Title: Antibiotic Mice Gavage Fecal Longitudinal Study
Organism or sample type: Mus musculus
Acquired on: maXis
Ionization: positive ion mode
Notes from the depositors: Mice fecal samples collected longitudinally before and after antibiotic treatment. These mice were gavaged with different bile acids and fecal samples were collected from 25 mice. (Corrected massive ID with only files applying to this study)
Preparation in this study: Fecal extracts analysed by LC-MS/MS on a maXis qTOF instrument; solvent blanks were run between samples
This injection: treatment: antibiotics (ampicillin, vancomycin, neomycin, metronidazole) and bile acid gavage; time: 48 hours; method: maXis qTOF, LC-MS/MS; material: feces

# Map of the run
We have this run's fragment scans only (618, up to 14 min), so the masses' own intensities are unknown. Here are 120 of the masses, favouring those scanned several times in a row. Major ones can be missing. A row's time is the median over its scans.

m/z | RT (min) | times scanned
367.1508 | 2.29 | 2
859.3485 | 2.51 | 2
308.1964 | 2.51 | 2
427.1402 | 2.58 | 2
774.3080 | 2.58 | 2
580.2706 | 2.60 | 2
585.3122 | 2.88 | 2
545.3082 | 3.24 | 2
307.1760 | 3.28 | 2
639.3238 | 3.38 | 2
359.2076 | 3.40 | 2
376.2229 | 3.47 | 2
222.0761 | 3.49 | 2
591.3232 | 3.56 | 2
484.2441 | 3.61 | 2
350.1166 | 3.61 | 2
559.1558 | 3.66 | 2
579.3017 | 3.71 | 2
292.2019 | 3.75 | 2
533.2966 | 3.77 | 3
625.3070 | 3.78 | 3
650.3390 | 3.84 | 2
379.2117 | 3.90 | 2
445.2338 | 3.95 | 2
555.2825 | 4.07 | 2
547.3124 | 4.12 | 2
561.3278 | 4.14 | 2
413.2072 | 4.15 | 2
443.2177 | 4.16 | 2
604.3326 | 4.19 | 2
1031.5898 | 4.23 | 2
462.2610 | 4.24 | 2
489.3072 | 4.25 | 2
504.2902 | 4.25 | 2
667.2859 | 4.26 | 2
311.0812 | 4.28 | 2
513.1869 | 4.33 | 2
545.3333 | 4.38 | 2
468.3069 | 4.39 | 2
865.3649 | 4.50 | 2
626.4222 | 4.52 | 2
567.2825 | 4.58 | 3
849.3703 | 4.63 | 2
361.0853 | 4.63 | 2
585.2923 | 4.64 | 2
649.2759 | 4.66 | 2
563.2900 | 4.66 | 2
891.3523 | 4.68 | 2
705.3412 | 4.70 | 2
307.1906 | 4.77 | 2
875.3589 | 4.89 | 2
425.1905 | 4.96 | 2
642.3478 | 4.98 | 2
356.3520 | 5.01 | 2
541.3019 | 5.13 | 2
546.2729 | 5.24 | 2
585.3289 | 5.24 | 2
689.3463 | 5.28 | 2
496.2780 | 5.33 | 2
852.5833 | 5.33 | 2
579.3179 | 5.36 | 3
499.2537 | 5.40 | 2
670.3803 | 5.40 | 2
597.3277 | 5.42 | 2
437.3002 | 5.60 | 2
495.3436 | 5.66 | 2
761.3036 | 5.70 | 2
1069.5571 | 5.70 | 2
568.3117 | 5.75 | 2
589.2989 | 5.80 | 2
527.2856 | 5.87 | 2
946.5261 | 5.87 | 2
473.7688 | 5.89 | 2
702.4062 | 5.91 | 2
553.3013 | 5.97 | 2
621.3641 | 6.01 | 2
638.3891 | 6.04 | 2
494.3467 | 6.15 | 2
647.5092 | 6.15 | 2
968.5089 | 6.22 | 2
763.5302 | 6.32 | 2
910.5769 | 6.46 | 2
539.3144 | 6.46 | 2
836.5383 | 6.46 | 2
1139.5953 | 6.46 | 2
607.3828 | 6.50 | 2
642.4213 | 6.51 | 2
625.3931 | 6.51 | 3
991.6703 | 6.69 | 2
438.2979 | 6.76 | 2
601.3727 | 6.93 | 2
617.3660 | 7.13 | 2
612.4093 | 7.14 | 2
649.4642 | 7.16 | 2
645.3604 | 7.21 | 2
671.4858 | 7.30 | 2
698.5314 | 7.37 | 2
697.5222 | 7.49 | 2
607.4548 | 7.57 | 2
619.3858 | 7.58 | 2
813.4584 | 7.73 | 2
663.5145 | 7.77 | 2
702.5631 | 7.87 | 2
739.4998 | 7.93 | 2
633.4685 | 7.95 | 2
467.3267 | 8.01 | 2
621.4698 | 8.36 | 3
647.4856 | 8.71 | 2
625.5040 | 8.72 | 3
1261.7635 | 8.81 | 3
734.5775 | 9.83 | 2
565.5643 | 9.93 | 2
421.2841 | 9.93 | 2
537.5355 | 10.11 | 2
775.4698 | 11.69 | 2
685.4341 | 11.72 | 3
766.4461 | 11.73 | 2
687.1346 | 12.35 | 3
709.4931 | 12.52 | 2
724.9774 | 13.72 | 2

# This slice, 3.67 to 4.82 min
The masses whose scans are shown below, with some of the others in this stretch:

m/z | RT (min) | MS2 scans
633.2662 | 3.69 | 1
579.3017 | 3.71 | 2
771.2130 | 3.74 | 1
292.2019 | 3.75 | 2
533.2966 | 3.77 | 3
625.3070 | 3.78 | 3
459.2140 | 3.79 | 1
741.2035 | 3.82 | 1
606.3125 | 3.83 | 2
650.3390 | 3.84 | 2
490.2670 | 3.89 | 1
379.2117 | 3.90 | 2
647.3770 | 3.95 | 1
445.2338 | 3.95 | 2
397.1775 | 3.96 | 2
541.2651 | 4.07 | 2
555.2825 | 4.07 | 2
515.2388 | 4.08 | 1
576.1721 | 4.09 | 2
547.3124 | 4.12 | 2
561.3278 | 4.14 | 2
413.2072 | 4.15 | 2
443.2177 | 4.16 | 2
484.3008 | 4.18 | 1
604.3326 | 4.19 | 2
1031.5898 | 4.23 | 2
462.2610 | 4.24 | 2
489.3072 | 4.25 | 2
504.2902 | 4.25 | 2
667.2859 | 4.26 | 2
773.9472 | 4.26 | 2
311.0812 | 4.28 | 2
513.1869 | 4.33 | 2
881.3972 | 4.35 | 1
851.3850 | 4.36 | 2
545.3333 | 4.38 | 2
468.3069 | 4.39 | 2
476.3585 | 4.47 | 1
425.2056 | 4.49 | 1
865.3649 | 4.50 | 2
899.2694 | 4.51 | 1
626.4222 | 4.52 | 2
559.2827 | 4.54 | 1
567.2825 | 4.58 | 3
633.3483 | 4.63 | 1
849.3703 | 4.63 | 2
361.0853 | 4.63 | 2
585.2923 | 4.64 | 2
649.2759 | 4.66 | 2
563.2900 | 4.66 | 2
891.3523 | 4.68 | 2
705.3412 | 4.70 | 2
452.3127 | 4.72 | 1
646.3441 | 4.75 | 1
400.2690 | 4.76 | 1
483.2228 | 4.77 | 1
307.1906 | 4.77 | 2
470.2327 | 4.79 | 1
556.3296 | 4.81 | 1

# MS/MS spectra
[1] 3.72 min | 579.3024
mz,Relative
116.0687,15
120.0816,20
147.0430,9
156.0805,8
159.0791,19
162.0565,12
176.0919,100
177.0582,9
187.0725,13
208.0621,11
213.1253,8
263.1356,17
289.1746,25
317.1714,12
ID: By mass alone: 156.0805 C11H10N+, 120.0816 C8H10N+.

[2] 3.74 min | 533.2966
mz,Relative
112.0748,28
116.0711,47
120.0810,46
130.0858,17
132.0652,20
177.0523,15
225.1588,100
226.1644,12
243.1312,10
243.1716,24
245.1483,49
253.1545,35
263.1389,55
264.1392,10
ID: Ion C27H41N4O7+, likely [M+H]+ of C27H40N4O7; structure open.
Peaks: 264.1392: C18H18NO+; 263.1389: C14H19N2O3+; 253.1545: C13H21N2O3+; 245.1483: C11H21N2O4+; 243.1716: C15H21N3+•; 225.1588: C12H21N2O2+; 177.0523: C8H7N3O2+•; 132.0652: C5H10NO3+; 130.0858: C6H12NO2+; 120.0810: C8H10N+; 116.0711: C5H10NO2+; 112.0748: C6H10NO+

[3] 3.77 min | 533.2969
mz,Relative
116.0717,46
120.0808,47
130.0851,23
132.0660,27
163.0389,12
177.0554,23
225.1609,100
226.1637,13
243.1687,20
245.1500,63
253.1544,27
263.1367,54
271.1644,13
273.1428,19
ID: Ion C27H41N4O7+, likely [M+H]+ of C27H40N4O7; structure open.
Peaks: 273.1428: C12H21N2O5+; 271.1644: C13H23N2O4+; 253.1544: C13H21N2O3+; 245.1500: C11H21N2O4+; 243.1687: C12H23N2O3+; 225.1609: C12H21N2O2+; 177.0554: C10H9O3+; 163.0389: C9H7O3+; 132.0660: C5H10NO3+; 120.0808: C8H10N+

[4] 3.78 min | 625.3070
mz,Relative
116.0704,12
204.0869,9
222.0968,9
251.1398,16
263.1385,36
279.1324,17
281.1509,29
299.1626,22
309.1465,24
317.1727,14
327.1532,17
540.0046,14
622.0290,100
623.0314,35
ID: Ion C29H45N4O11+, likely [M+H]+ of C29H44N4O11; structure open.
Peaks: 327.1532: C15H23N2O6+; 299.1626: C19H23O3+; 281.1509: C14H21N2O4+; 279.1324: C14H19N2O4+; 263.1385: C14H19N2O3+; 251.1398: C13H19N2O3+; 222.0968: C8H16NO6+; 204.0869: C8H14NO5+; 116.0704: C5H10NO2+

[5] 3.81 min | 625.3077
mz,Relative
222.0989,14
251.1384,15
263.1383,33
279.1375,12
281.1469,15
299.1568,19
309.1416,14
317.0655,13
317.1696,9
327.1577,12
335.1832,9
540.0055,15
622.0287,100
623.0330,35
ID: Ion C29H45N4O11+, likely [M+H]+ of C29H44N4O11; structure open. Much of the strong signal is not assigned to this ion.

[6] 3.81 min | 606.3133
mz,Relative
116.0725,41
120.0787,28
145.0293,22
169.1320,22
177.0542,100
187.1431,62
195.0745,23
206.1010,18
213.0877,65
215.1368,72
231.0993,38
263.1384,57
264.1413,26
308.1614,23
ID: Ion C29H44N5O9+, likely [M+H]+ of C29H43N5O9; structure open. A better scan would help confirm this.
Peaks: 263.1384: C14H19N2O3+; 231.0993: C12H13N3O2+•; 213.0877: C9H13N2O4+; 206.1010: C8H16NO5+; 187.1431: C9H19N2O2+; 177.0542: C10H9O3+

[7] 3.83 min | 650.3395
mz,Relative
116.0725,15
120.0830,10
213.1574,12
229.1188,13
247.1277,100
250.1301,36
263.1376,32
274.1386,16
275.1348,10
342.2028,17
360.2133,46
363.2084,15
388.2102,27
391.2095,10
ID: Ion C31H48N5O10+, likely [M+H]+ of C31H47N5O10; structure open. Likely class: Carboxylic acids and derivatives.
Peaks: 388.2102: C22H30NO5+; 360.2133: C16H30N3O6+; 342.2028: C16H28N3O5+; 275.1348: C10H19N4O5+; 274.1386: C11H20N3O5+; 263.1376: C14H19N2O3+; 250.1301: C11H16N5O2+; 247.1277: C10H19N2O5+; 229.1188: C10H17N2O4+

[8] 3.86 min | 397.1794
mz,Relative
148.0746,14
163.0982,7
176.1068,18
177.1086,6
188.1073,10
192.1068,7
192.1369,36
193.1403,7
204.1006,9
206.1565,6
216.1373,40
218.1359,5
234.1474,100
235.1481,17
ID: Ion formula probably C19H29N2O5S+.
Peaks: 234.1474: C14H20NO2+; 216.1373: C14H18NO+; 206.1565: C10H24NOS+; 204.1006: C12H14NO2+; 192.1369: C12H18NO+; 188.1073: C12H14NO+; 176.1068: C11H14NO+; 148.0746: C9H10NO+

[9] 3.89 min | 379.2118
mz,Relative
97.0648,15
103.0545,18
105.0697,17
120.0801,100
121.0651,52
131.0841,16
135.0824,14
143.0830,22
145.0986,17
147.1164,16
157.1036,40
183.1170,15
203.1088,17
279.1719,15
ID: By mass alone: 147.1164 C11H15+, 121.0651 C8H9O+, 120.0801 C8H10N+, 105.0697 C8H9+, 103.0545 C8H7+.

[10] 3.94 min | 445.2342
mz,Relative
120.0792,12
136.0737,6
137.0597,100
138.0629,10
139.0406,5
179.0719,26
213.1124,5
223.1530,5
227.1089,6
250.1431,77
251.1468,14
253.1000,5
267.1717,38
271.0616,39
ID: Tentatively JBIR-94, COc1cc(CCC(=O)NCCCCNC(=O)CCc2ccc(O)c(OC)c2)ccc1O (C24H32N2O6, [M+H]+). Likely class: Phenols. A better scan would help confirm this.
Structure candidates for C24H32N2O6 [M+H]+, most likely first: JBIR-94, COc1cc(CCC(=O)NCCCCNC(=O)CCc2ccc(O)c(OC)c2)ccc1O, p=0.54; COc1ccc(CCC(=O)NCCCCNC(=O)CCc2ccc(OC)c(O)c2)cc1O (in silico), p=0.03; none of these, p=0.43
Peaks: 250.1431: C14H20NO3+; 223.1530: C10H23O5+; 213.1124: C11H17O4+; 179.0719: C13H9N+•; 137.0597: C8H9O2+

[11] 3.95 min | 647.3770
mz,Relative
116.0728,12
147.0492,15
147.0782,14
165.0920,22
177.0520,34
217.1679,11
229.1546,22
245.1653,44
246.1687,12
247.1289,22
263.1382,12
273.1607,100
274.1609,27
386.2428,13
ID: Unassigned.

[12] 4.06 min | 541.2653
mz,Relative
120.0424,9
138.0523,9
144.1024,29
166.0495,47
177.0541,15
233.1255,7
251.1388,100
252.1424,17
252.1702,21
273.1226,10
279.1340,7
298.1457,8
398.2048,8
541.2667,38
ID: By mass alone: 144.1024 C7H14NO2+.

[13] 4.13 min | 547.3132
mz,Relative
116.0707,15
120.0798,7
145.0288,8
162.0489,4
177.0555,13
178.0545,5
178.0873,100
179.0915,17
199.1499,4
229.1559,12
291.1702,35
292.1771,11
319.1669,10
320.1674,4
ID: Ion C28H43N4O7+, likely [M+H]+ of C28H42N4O7; structure open.

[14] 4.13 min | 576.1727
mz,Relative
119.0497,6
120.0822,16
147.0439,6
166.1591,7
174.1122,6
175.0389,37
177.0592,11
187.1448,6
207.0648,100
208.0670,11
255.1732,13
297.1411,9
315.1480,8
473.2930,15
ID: Ion formula probably C27H30NO13+. A better scan would help confirm this.
Peaks: 255.1732: C18H23O+; 207.0648: C11H11O4+; 175.0389: C10H7O3+; 174.1122: C8H16NO3+; 166.1591: C11H20N+; 147.0439: C9H7O2+; 119.0497: C8H7O+

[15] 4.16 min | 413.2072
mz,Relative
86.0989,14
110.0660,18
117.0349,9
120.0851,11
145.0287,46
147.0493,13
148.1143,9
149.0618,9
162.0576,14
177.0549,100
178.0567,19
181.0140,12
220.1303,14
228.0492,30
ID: Ion C23H29N2O5+, likely [M+H]+ of C23H28N2O5; structure open. Likely class: Cinnamic acids and derivatives.
Structure candidates for C23H28N2O5 [M+H]+, most likely first: COc1cc(C=CC(=O)NCCCCNC(=O)CCc2ccc(O)cc2)ccc1O (in silico), p=0.20; none of these, p=0.80
Peaks: 181.0140: C8H5O5+; 177.0549: C10H9O3+; 145.0287: C9H5O2+

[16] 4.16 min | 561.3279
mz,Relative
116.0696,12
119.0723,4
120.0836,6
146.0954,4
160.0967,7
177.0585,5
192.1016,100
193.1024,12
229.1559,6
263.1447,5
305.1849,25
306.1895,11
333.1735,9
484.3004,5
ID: Ion C29H45N4O7+, likely [M+H]+ of C29H44N4O7; structure open.
Peaks: 484.3004: C24H42N3O7+; 305.1849: C17H25N2O3+; 192.1016: C11H14NO2+; 160.0967: C7H14NO3+; 146.0954: C10H12N+; 116.0696: C5H10NO2+

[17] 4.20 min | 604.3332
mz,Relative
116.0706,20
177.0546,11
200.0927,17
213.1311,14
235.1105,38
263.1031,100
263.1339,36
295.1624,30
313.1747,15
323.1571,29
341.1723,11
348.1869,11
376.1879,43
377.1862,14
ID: Ion C30H46N5O8+, likely [M+H]+ of C30H45N5O8; structure open.
Peaks: 348.1869: C13H26N5O6+; 313.1747: C15H25N2O5+; 263.1339: C9H19N4O5+; 263.1031: C13H15N2O4+; 235.1105: C17H15O+; 177.0546: C10H9O3+; 116.0706: C5H10NO2+

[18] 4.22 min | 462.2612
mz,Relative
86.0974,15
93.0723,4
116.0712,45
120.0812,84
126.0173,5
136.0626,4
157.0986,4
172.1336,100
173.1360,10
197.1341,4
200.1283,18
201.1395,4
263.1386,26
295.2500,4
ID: Ion formula probably C24H36N3O6+.
Peaks: 263.1386: C14H19N2O3+; 200.1283: C10H18NO3+; 172.1336: C9H18NO2+; 120.0812: C8H10N+; 116.0712: C5H10NO2+

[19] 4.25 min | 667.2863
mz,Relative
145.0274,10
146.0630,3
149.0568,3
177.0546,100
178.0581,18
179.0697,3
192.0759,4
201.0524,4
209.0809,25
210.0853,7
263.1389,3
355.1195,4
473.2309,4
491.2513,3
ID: Ion formula probably C35H43N2O11+.
Peaks: 473.2309: C30H33O5+; 209.0809: C11H13O4+; 177.0546: C10H9O3+; 145.0274: C9H5O2+

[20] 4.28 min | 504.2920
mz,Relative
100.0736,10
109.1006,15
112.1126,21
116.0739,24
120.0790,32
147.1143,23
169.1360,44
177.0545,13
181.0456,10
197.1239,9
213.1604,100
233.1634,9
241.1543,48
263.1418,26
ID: By mass alone: 112.1126 C7H14N+, 109.1006 C8H13+.

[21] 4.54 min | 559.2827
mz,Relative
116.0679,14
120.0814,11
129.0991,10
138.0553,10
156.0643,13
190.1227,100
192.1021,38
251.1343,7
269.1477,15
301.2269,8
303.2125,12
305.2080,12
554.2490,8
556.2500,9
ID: By mass alone: 138.0553 C7H8NO2+, 120.0814 C8H10N+.

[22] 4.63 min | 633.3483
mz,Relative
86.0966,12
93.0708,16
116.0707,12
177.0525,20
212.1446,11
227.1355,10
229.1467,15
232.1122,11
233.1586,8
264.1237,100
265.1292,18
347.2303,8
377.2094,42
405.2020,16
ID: By mass alone: 116.0707 C5H10NO2+, 86.0966 C5H12N+.

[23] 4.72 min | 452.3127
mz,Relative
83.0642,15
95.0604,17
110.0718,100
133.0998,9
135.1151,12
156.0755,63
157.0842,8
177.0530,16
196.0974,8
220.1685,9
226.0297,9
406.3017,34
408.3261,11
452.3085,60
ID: Composition C24H42N3O5+; not identified further. A better scan would help confirm this.
Structure candidates for C24H41N3O5 [M+H]+, most likely first: O=C(O)CCCCCCCCCCCCCCCCC(=O)NC(Cc1cnc[nH]1)C(=O)O (in silico), p=0.11; none of these, p=0.89
Peaks: 452.3085: C24H42N3O5+ precursor; 220.1685: C14H22NO+; 196.0974: C10H14NO3+; 177.0530: C8H7N3O2+•; 156.0755: C6H10N3O2+; 110.0718: C5H8N3+; 95.0604: C5H7N2+

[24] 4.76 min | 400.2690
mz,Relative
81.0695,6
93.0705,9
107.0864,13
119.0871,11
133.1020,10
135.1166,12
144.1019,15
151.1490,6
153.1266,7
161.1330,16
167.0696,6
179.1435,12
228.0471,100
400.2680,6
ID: Ion formula probably C21H38NO6+. A better scan would help confirm this. Much of the strong signal is not assigned to this ion.

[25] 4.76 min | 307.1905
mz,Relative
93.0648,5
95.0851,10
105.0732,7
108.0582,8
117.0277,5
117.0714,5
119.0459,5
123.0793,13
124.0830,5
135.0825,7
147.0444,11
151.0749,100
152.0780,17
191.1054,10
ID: Ion C18H27O4+, likely [M+H]+ of C18H26O4; structure open. A better scan would help confirm this.
Structure candidates for C18H26O4 [M+H]+, most likely first: 5'-Carboxy-gamma-chromanol, Cc1c(O)cc2c(c1C)OC(C)(CCCC(C)C(=O)O)CC2, p=0.29; none of these, p=0.71
Peaks: 191.1054: C12H15O2+; 151.0749: C9H11O2+; 147.0444: C9H7O2+; 123.0793: C8H11O+; 95.0851: C7H11+

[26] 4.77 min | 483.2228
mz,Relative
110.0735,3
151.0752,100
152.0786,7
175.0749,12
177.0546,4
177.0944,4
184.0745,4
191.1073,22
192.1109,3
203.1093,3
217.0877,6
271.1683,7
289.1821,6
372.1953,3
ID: Ion C24H35O10+, likely [M+H]+ of C24H34O10; structure open.
Peaks: 271.1683: C18H23O2+; 191.1073: C12H15O2+; 177.0546: C10H9O3+; 175.0749: C11H11O2+; 151.0752: C9H11O2+

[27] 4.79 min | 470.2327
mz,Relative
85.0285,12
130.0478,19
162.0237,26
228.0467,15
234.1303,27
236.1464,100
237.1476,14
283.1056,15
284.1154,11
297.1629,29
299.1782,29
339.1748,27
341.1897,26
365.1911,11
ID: Neutral losses: C5H7NO3 to 341.1897. By mass alone: 85.0285 C4H5O2+.

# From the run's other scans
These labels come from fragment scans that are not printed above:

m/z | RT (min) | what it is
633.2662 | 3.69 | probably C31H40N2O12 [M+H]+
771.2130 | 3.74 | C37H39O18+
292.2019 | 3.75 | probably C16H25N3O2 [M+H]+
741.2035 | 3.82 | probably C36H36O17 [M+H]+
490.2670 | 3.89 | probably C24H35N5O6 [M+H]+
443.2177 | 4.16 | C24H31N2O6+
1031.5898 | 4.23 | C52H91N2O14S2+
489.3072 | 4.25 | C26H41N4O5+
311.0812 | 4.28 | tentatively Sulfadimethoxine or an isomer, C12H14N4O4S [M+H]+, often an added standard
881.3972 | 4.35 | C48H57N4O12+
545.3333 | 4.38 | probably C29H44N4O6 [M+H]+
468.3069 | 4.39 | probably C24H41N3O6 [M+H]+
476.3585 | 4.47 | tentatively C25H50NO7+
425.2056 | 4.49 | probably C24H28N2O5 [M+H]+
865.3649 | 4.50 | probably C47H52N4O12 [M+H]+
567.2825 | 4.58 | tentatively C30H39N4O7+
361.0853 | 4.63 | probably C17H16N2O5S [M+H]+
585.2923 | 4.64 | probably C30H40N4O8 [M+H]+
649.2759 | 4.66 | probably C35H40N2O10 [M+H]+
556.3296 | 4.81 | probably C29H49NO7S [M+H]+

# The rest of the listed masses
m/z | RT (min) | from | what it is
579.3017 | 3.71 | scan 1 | unknown
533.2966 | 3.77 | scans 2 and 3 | probably C27H40N4O7 [M+H]+
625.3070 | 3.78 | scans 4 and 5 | probably C29H44N4O11 [M+H]+
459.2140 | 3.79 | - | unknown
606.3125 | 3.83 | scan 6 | probably C29H43N5O9 [M+H]+
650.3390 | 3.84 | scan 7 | probably C31H47N5O10 [M+H]+
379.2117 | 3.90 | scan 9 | unknown
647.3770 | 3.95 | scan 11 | unknown
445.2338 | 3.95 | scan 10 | tentatively JBIR-94, C24H32N2O6 [M+H]+
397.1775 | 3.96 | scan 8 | tentatively C19H29N2O5S+
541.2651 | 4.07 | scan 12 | unknown
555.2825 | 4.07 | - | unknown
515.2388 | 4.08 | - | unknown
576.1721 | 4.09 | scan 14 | tentatively C27H30NO13+
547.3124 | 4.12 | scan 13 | probably C28H42N4O7 [M+H]+
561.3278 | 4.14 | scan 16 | probably C29H44N4O7 [M+H]+
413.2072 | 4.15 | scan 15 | probably C23H28N2O5 [M+H]+
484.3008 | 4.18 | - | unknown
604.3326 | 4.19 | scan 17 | probably C30H45N5O8 [M+H]+
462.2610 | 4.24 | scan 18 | tentatively C24H36N3O6+
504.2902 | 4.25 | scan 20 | unknown
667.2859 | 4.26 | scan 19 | tentatively C35H43N2O11+
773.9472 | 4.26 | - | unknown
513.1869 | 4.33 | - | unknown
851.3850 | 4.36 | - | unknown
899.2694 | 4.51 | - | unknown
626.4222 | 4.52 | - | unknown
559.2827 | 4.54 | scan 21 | unknown
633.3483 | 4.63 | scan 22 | unknown
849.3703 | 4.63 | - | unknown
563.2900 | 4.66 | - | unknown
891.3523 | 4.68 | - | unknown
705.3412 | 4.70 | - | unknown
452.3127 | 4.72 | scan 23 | probably C24H42N3O5+
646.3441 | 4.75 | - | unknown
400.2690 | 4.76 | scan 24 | tentatively C21H38NO6+ (the spectrum may be mixed)
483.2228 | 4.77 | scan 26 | probably C24H34O10 [M+H]+
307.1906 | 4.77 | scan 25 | probably C18H26O4 [M+H]+
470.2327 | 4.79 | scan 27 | unknown